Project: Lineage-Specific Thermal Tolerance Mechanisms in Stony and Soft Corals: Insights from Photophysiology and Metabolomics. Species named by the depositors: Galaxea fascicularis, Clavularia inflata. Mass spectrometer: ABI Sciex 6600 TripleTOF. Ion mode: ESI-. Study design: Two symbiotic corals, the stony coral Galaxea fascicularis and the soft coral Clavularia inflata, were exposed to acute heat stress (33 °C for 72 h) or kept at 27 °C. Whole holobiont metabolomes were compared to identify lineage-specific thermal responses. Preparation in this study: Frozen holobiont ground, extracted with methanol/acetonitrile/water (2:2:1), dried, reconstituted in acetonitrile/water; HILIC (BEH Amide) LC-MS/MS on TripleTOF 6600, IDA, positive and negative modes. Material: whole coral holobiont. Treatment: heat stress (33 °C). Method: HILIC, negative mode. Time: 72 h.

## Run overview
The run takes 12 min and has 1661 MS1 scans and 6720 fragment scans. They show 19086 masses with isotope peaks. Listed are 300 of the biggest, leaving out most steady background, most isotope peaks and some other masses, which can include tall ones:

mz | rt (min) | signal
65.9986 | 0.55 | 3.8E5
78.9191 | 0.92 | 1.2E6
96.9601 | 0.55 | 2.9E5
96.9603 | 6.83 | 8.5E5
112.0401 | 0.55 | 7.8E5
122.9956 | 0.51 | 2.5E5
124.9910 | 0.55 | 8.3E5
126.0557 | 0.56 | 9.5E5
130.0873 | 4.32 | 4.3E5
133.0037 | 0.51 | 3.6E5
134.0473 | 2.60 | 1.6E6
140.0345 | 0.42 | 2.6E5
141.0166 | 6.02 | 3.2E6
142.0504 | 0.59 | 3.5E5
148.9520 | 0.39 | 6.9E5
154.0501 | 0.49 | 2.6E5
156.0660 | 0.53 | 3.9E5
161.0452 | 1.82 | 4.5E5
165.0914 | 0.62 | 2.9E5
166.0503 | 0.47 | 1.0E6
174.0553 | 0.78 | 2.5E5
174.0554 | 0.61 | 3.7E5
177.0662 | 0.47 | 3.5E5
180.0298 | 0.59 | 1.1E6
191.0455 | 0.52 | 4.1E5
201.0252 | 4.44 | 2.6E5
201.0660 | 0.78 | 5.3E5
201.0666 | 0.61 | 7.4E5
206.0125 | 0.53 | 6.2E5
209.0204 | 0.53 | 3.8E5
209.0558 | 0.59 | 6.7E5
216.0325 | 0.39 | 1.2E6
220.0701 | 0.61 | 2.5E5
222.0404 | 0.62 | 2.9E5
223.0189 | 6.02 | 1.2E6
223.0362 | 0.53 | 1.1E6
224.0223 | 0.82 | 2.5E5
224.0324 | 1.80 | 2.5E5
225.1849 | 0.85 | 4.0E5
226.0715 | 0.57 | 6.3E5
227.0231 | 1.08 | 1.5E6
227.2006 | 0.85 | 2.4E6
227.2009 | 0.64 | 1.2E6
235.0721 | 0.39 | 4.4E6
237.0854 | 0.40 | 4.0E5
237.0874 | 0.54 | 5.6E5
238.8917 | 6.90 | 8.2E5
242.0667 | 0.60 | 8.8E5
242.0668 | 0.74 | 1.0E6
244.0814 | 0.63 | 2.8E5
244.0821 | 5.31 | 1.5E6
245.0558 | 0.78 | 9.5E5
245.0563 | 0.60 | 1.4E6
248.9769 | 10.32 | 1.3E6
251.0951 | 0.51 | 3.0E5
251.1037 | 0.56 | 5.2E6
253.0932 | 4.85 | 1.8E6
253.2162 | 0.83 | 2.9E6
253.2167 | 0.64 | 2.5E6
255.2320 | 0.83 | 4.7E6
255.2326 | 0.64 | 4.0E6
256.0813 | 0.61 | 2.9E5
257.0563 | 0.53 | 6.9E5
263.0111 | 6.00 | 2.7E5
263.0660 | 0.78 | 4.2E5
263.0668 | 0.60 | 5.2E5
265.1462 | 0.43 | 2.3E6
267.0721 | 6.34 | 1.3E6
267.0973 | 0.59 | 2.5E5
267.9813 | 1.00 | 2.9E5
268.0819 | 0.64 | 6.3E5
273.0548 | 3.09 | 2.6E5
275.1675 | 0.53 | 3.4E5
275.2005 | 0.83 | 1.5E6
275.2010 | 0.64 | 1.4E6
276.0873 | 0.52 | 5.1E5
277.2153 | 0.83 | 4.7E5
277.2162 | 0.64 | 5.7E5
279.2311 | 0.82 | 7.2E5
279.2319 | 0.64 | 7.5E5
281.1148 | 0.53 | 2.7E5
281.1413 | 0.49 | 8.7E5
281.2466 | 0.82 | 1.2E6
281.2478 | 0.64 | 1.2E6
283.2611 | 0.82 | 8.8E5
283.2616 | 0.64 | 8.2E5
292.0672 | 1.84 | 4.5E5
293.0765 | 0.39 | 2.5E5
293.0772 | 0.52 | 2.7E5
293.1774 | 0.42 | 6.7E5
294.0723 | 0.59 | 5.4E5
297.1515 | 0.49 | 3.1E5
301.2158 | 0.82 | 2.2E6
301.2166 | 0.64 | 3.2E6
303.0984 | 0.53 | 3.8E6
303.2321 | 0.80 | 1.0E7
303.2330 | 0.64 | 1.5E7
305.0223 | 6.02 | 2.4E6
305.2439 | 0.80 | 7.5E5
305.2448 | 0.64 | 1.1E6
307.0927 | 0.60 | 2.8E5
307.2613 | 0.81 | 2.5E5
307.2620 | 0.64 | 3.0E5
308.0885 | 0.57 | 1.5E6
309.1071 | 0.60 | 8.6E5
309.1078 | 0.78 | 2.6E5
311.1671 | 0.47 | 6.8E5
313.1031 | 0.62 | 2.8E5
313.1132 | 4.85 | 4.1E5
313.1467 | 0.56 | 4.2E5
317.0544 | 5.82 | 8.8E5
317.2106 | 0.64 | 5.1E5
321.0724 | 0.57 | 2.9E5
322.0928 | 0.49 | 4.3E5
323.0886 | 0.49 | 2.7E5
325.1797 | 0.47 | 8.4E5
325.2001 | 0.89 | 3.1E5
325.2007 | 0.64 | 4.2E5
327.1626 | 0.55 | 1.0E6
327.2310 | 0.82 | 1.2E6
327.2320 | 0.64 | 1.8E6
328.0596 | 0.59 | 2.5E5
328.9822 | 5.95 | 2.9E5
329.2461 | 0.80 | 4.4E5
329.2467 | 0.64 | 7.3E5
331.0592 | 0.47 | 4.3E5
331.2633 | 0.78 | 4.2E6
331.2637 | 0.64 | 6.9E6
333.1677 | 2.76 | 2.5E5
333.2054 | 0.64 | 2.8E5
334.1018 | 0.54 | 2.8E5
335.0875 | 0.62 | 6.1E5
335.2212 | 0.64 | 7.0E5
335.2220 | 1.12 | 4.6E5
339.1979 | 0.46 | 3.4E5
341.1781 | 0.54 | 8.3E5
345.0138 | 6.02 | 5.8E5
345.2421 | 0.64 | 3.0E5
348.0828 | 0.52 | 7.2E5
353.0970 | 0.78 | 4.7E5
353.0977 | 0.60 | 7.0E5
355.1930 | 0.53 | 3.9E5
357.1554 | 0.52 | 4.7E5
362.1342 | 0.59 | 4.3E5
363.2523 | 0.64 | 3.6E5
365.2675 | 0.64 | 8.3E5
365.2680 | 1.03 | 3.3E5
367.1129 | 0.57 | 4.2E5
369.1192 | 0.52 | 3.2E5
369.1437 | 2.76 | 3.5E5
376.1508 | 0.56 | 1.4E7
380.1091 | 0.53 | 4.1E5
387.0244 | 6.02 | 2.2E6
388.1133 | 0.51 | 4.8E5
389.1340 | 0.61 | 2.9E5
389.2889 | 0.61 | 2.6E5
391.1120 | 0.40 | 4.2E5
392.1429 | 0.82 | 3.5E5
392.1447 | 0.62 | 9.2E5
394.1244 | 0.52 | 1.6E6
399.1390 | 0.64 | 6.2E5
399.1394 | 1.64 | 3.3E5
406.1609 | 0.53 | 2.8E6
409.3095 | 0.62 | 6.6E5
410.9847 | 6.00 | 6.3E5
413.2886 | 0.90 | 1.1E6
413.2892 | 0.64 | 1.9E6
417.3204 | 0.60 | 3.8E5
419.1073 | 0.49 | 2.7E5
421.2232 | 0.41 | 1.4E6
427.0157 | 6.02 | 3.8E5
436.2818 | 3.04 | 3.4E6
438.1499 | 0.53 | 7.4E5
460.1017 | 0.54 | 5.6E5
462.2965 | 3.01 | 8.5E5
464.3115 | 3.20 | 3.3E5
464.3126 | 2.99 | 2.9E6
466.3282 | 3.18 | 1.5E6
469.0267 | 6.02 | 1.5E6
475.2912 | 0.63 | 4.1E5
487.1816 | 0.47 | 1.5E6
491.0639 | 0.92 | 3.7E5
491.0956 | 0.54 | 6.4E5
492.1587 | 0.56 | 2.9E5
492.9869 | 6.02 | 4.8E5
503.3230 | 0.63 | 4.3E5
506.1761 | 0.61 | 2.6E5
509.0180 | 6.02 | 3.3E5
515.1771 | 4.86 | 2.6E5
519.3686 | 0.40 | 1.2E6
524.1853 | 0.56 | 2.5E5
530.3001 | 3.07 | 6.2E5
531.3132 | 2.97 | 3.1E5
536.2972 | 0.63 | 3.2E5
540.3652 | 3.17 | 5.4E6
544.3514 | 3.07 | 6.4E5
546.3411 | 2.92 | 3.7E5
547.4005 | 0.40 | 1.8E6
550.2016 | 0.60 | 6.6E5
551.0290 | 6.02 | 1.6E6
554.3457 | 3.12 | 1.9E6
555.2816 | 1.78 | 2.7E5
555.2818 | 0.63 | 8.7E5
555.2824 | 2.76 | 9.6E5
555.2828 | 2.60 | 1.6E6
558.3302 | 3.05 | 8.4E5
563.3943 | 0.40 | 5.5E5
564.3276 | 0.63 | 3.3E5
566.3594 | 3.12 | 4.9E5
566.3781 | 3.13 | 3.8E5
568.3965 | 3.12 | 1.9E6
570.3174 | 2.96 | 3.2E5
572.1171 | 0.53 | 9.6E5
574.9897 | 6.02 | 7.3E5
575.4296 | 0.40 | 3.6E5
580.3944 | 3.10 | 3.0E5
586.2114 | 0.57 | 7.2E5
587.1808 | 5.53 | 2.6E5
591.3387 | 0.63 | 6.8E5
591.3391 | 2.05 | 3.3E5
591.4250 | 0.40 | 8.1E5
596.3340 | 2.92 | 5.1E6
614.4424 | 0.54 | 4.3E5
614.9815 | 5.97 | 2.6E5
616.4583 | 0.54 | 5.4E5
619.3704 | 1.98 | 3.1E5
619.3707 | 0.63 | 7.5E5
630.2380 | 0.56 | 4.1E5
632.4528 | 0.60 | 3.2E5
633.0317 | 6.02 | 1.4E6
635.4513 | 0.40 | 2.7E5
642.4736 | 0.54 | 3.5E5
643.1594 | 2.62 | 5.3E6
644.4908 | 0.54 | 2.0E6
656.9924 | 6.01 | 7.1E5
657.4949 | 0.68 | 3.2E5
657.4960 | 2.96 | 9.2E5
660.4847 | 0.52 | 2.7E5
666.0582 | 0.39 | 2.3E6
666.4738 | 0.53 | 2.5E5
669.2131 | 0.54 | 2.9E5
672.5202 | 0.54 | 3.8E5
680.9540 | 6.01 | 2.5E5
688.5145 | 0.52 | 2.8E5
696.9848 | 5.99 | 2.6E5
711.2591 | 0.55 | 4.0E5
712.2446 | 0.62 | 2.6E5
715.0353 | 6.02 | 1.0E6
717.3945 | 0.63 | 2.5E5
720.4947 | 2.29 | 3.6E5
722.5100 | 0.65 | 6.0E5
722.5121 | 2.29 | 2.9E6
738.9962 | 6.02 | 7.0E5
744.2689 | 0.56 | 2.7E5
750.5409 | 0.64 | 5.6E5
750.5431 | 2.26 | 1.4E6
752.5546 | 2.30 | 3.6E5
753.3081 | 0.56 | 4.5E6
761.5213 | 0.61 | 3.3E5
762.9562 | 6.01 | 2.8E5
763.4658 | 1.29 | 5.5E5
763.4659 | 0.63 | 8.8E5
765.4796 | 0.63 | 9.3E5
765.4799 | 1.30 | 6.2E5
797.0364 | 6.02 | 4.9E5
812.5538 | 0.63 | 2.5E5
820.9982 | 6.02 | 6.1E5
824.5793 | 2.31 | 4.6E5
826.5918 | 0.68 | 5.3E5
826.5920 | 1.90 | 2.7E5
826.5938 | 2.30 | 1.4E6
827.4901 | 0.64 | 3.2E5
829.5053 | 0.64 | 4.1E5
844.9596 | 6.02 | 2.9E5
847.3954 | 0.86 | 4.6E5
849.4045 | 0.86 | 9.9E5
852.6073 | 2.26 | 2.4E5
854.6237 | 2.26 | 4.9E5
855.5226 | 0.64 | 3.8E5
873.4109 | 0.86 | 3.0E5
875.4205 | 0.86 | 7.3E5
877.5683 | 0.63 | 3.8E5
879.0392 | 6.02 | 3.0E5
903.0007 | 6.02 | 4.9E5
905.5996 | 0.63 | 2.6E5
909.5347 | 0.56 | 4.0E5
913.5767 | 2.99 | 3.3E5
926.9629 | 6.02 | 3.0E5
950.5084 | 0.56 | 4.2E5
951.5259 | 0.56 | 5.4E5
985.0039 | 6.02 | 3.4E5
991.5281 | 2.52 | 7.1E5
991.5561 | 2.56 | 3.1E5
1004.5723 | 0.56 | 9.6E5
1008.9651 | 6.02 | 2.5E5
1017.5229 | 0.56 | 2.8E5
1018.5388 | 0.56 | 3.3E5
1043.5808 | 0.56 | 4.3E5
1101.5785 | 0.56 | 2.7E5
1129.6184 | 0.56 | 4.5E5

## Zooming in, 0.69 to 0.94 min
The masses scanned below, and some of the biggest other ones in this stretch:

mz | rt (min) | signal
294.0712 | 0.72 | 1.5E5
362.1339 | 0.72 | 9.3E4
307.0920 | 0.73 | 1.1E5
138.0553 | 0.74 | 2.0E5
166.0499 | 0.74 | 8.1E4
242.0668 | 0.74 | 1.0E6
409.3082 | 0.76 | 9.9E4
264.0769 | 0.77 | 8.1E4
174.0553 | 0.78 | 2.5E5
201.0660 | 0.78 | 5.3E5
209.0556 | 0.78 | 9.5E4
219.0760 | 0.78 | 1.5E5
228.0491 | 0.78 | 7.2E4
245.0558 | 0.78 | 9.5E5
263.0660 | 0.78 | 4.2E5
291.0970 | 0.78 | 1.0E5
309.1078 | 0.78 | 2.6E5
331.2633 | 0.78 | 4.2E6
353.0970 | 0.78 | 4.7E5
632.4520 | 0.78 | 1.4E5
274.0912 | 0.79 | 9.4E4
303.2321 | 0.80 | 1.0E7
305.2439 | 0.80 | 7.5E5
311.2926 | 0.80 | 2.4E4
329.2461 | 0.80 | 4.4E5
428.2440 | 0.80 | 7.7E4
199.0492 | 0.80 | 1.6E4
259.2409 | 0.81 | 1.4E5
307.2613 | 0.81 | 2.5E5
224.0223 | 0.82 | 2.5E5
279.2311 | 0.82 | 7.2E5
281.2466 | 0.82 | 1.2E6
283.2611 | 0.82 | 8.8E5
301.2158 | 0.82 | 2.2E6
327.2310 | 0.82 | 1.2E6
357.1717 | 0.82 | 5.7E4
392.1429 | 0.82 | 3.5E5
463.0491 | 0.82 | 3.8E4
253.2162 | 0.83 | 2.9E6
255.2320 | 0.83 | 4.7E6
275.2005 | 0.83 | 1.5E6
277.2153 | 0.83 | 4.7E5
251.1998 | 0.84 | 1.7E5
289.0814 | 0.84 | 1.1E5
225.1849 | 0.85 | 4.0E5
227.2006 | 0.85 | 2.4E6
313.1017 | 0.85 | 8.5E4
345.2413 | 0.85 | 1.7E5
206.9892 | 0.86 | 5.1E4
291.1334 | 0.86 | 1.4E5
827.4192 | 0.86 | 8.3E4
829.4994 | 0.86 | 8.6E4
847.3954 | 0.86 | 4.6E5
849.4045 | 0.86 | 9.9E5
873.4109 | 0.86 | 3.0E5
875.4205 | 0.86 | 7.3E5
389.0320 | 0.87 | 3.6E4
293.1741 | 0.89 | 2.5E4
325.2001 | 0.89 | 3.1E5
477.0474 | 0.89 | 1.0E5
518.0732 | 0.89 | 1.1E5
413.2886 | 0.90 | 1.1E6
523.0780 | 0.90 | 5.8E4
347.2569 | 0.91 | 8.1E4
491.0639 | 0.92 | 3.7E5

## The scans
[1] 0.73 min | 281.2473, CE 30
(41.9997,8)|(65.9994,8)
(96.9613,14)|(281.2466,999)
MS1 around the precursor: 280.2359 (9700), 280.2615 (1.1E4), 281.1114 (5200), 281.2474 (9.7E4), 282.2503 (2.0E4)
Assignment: Ion formula C18H33O2-; adduct and structure open. This scan alone may not settle the call.

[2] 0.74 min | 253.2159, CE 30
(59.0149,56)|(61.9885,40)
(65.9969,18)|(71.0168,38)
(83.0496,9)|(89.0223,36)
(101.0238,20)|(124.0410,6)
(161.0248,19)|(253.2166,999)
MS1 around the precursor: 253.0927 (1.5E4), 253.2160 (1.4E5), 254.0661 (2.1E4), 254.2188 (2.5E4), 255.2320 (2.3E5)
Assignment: Ion formula C16H29O2-; adduct and structure open. This scan alone may not settle the call.

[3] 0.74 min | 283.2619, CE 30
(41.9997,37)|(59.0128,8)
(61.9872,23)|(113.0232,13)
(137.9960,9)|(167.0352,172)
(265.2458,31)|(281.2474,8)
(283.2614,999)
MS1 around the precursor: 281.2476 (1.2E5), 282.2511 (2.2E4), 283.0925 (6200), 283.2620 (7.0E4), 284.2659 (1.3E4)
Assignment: Ion formula C18H35O2-; adduct and structure open.

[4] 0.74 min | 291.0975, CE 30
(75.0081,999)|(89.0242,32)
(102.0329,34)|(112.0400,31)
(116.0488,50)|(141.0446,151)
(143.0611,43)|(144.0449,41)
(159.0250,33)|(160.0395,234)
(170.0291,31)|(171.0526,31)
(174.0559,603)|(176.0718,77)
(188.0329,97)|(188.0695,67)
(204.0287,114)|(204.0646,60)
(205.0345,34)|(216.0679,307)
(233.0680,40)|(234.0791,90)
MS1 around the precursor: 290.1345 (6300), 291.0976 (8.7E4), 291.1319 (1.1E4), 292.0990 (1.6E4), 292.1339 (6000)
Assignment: Ion formula probably C14H15N2O5-. Confidence 0.65.
Peak formulas, by exact mass:
- m/z 234.0791 C12H12NO4-
- m/z 216.0679 C12H10NO3-
- m/z 204.0646 C11H10NO3-
- m/z 204.0287 C10H6NO4-
- m/z 176.0718 C10H10NO2-
- m/z 174.0559 C10H8NO2-
- m/z 160.0395 C9H6NO2-
- m/z 144.0449 C9H6NO-
- m/z 143.0611 C9H7N2-
- m/z 141.0446 C9H5N2-
- m/z 75.0081 C2H3O3-

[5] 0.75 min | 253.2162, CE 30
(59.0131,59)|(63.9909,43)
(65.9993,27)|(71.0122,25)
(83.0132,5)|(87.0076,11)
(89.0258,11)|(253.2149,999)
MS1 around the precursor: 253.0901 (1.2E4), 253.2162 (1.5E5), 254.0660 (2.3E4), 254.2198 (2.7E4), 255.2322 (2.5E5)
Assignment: Tentatively the lipid FA 16:1 (C16H30O2, [M-H]-).

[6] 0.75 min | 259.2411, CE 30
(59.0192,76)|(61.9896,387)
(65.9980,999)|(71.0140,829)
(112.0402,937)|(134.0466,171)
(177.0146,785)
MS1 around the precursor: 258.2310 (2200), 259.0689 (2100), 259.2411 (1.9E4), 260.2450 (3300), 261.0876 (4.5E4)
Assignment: Ion formula probably C19H31-. Possibly formed in the source. Much of the strong signal is not assigned to this ion.

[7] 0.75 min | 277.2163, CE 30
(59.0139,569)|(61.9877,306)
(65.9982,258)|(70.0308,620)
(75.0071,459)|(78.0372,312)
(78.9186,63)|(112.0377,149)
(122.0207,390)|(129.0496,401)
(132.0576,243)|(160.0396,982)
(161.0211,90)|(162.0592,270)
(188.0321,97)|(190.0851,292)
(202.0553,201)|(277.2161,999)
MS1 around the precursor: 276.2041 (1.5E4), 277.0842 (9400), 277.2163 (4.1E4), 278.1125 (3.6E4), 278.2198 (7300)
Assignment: Ion formula C16H30NaO2-; adduct and structure open. Another ion of the same compound would help confirm this. Much of the strong signal is not assigned to this ion.

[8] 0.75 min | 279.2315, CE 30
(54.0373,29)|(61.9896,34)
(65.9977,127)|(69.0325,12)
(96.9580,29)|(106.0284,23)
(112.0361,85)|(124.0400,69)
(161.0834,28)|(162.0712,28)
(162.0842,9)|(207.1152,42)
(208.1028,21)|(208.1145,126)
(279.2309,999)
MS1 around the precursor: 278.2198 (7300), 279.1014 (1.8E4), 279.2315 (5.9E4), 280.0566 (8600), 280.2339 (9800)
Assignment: Ion formula probably C18H31O2-. This scan alone may not settle the call.

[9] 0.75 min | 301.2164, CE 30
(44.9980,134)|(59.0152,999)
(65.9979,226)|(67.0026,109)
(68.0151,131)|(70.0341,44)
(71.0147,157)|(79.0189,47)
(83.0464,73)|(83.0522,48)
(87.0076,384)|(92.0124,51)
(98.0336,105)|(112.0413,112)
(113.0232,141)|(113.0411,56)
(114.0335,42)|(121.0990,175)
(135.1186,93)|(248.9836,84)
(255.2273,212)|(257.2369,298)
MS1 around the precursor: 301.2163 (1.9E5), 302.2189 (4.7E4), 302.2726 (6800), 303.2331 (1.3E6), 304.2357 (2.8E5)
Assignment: Ion formula C20H29O2-; adduct and structure open. This scan alone may not settle the call. Much of the strong signal is not assigned to this ion.

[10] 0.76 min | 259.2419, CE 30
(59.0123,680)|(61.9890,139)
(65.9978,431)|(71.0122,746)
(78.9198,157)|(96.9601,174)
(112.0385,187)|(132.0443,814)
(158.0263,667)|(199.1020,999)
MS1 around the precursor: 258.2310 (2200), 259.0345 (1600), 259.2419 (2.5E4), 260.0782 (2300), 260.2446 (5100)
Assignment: Ion formula probably C19H31-. Possibly formed in the source. Much of the strong signal is not assigned to this ion.

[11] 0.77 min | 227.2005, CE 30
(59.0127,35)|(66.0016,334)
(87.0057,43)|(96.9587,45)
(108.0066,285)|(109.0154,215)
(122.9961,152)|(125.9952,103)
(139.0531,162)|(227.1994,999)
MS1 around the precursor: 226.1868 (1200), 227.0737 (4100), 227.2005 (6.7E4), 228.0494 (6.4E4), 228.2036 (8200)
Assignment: Ion formula probably C14H27O2-. This scan alone may not settle the call. Much of the strong signal is not assigned to this ion.

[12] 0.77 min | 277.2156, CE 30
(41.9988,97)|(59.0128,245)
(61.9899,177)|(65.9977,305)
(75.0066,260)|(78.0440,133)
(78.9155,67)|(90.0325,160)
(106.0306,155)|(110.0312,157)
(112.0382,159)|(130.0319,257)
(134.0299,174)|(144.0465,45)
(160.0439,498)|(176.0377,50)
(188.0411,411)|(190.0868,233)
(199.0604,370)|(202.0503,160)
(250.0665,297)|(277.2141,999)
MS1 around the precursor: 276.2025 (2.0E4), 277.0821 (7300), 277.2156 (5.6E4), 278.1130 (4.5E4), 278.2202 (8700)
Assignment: Ion formula C16H30NaO2-; adduct and structure open. Another ion of the same compound would help confirm this. Much of the strong signal is not assigned to this ion.

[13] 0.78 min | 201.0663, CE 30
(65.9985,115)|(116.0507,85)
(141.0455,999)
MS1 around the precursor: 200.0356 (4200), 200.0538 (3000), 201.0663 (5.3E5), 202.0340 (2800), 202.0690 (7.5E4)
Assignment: Ion formula probably C11H9N2O2-. Confidence 0.61.
Peak formulas, by exact mass:
- m/z 141.0455 C9H5N2-
- m/z 116.0507 C8H6N-
- m/z 65.9985 C3NO-

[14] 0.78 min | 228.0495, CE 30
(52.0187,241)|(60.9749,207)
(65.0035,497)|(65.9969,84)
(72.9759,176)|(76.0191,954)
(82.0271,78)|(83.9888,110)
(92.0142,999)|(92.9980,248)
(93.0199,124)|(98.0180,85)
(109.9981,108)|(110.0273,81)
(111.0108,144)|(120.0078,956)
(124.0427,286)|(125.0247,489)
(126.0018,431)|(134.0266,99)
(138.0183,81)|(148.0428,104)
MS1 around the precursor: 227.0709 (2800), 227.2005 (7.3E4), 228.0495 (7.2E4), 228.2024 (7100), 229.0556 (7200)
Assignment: Ion formula probably C9H10NO6-. Another ion of the same compound would help confirm this. Confidence 0.69.
Peak formulas, by exact mass:
- m/z 138.0183 C6H4NO3-
- m/z 134.0266 C7H4NO2-
- m/z 125.0247 C6H5O3-
- m/z 65.9969 C3NO-
- m/z 65.0035 C4HO-
- m/z 52.0187 C3H2N-

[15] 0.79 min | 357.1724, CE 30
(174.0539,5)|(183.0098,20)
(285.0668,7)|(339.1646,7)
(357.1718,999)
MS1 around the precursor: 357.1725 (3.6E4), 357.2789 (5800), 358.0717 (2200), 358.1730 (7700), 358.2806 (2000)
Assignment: Ion formula probably C19H22FN4O2-. This scan alone may not settle the call.

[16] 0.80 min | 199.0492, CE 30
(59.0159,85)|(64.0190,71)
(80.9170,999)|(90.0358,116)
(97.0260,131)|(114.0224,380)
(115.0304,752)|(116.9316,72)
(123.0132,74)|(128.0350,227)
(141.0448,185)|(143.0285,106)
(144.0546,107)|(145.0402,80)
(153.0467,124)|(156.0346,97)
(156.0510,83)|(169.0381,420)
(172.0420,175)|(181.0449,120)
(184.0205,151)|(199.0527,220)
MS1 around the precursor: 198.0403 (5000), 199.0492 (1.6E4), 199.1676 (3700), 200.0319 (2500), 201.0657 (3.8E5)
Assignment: Ion formula probably C11H7N2O2-. Another ion of the same compound would help confirm this.

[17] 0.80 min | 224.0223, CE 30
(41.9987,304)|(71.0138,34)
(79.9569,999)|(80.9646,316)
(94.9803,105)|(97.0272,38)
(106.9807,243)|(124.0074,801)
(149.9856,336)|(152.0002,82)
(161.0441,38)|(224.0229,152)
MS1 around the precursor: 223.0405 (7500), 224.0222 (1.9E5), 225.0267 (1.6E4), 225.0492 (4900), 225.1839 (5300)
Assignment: Ion formula C6H10NO6S-; adduct and structure open. Confidence 0.95. Class: Carboxylic acids and derivatives.
Peak formulas, by exact mass:
- m/z 224.0229 C6H10NO6S- precursor
- m/z 149.9856 C3H4NO4S-
- m/z 124.0074 C2H6NO3S-
- m/z 106.9807 C2H3O3S-
- m/z 94.9803 CH3O3S-
- m/z 80.9646 HO3S-
- m/z 41.9987 CNO-

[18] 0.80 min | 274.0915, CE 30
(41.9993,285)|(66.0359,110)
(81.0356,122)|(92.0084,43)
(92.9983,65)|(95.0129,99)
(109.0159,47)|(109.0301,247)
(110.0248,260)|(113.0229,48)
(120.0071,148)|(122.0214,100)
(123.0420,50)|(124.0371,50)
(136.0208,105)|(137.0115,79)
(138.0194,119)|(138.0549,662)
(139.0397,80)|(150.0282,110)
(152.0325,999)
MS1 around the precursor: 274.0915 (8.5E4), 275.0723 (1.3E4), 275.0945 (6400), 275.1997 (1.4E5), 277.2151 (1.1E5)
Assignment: Ion formula probably C11H16NO7-. Another ion of the same compound would help confirm this. Confidence 0.57.
Peak formulas, by exact mass:
- m/z 139.0397 C7H7O3-
- m/z 138.0549 C7H8NO2-
- m/z 138.0194 C6H4NO3-
- m/z 113.0229 C5H5O3-
- m/z 110.0248 C5H4NO2-
- m/z 109.0301 C6H5O2-
- m/z 109.0159 C2H5O5-
- m/z 95.0129 C5H3O2-
- m/z 81.0356 C5H5O-
- m/z 66.0359 C4H4N-
- m/z 41.9993 CNO-

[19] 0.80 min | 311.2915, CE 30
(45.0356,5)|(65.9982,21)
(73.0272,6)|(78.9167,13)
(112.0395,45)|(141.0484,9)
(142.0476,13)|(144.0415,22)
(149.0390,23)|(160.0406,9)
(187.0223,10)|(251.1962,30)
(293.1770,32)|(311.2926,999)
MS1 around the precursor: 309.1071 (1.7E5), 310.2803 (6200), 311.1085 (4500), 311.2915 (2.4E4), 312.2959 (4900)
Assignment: Ion formula C20H39O2-; adduct and structure open. This scan alone may not settle the call.

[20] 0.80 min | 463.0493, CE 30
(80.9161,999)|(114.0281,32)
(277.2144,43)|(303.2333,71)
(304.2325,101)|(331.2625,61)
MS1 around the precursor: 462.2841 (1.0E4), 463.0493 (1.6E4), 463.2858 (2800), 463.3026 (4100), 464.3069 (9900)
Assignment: Likely inorganic or metal-containing ion. Confidence 0.80.

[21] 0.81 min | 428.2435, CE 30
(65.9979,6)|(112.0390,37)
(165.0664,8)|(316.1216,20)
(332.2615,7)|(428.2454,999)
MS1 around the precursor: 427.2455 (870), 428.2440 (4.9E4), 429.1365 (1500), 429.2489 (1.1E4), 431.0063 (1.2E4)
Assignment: Ion formula C20H39NNaO5S-; adduct and structure open. Confidence 0.95. Class: Fatty Acyls. Another ion of the same compound would help confirm this.
Peak formulas, by exact mass:
- m/z 428.2454 C20H39NNaO5S- precursor
- m/z 332.2615 C18H38NO2S-
- m/z 316.1216 C12H23NNaO5S-

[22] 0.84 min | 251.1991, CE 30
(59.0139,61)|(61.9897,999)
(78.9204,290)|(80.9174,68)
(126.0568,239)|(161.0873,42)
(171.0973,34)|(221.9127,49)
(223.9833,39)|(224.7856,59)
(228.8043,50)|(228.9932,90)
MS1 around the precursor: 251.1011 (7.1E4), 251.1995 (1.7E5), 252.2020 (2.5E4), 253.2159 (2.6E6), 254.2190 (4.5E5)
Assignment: Ion formula probably C16H27O2-. This scan alone may not settle the call. Much of the strong signal is not assigned to this ion.

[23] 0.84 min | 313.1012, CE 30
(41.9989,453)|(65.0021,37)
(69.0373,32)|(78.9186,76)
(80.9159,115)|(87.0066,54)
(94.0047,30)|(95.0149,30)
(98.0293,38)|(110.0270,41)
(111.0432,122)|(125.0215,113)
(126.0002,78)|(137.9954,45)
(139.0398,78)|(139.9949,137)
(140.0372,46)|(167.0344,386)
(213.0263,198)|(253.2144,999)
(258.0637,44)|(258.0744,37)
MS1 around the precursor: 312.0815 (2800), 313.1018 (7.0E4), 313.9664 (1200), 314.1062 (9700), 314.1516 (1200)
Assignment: Ion formula probably C13H17N2O7-. Confidence 0.69.
Peak formulas, by exact mass:
- m/z 258.0637 C10H12NO7-
- m/z 167.0344 C8H7O4-
- m/z 140.0372 C6H6NO3-
- m/z 139.0398 C7H7O3-
- m/z 41.9989 CNO-

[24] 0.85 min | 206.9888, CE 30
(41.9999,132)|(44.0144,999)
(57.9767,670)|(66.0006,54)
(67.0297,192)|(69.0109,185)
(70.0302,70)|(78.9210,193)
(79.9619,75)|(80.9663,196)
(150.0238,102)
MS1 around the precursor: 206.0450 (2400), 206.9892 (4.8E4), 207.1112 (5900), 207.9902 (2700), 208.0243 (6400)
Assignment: Ion formula probably C7H8ClO3S-. Another ion of the same compound would help confirm this. Much of the strong signal is not assigned to this ion.

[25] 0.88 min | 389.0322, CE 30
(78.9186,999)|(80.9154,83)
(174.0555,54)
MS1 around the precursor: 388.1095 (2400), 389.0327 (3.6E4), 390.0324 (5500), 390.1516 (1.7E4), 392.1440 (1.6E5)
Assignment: Likely inorganic or metal-containing ion. Confidence 0.80.

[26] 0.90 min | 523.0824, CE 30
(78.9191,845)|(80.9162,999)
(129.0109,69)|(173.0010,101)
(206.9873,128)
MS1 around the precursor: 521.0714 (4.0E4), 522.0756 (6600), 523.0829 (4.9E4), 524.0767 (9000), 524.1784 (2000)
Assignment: Likely inorganic or metal-containing ion. Confidence 0.80.

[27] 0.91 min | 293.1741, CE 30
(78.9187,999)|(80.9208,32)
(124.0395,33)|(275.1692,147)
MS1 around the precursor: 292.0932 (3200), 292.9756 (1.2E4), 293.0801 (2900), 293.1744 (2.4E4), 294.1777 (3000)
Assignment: Ion formula probably C17H25O4-. This scan alone may not settle the call. Much of the strong signal is not assigned to this ion.

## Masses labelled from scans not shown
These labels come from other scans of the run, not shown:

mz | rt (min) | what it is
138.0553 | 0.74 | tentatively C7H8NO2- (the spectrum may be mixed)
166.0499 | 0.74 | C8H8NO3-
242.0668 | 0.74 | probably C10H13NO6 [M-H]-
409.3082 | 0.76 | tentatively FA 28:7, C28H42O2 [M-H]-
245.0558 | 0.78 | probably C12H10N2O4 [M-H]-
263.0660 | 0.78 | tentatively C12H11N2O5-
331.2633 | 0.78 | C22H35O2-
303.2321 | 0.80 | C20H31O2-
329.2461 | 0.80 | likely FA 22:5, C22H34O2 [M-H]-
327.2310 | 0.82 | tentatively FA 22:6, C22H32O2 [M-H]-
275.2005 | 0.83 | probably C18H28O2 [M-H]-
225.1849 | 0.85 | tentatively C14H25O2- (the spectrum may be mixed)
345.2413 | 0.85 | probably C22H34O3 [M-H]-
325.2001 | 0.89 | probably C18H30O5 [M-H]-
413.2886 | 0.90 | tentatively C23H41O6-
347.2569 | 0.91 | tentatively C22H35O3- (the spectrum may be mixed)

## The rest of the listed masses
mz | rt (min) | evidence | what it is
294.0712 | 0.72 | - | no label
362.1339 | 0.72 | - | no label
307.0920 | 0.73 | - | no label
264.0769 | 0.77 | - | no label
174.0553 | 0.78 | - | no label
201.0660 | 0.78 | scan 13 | tentatively C11H9N2O2-
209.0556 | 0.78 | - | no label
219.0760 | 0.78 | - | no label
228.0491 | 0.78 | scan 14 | tentatively C9H10NO6-
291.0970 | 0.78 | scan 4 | tentatively C14H15N2O5-
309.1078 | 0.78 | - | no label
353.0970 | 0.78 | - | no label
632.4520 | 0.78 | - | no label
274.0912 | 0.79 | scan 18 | tentatively C11H16NO7-
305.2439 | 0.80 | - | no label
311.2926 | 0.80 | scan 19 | probably C20H39O2-
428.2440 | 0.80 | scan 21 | probably C20H39NNaO5S-
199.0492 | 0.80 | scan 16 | tentatively C11H7N2O2-
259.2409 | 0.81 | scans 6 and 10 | tentatively C19H31- (the spectrum may be mixed)
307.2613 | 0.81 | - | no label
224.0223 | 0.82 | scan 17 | C6H10NO6S-
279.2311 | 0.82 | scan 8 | tentatively C18H31O2-
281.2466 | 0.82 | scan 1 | probably C18H33O2-
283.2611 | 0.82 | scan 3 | probably C18H35O2-
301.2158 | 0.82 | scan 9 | probably C20H29O2- (the spectrum may be mixed)
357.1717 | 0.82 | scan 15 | tentatively C19H22FN4O2-
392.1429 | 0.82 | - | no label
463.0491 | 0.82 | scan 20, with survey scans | probably an isotope peak of 461.0512
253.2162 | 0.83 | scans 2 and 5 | tentatively FA 16:1, C16H30O2 [M-H]-
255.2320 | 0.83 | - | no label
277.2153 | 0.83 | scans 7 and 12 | probably C16H30NaO2- (the spectrum may be mixed)
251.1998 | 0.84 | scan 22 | tentatively C16H27O2- (the spectrum may be mixed)
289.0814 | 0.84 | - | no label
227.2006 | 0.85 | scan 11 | tentatively C14H27O2- (the spectrum may be mixed)
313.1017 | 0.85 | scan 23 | tentatively C13H17N2O7-
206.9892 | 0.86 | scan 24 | tentatively C7H8ClO3S- (the spectrum may be mixed)
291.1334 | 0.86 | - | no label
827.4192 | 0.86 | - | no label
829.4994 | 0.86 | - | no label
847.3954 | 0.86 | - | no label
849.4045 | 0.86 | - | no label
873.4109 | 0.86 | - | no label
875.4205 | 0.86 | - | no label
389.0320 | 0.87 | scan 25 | probably an inorganic or metal-containing ion
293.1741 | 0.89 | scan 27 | tentatively C17H25O4- (the spectrum may be mixed)
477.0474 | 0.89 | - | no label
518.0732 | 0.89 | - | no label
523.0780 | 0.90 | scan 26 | probably an inorganic or metal-containing ion
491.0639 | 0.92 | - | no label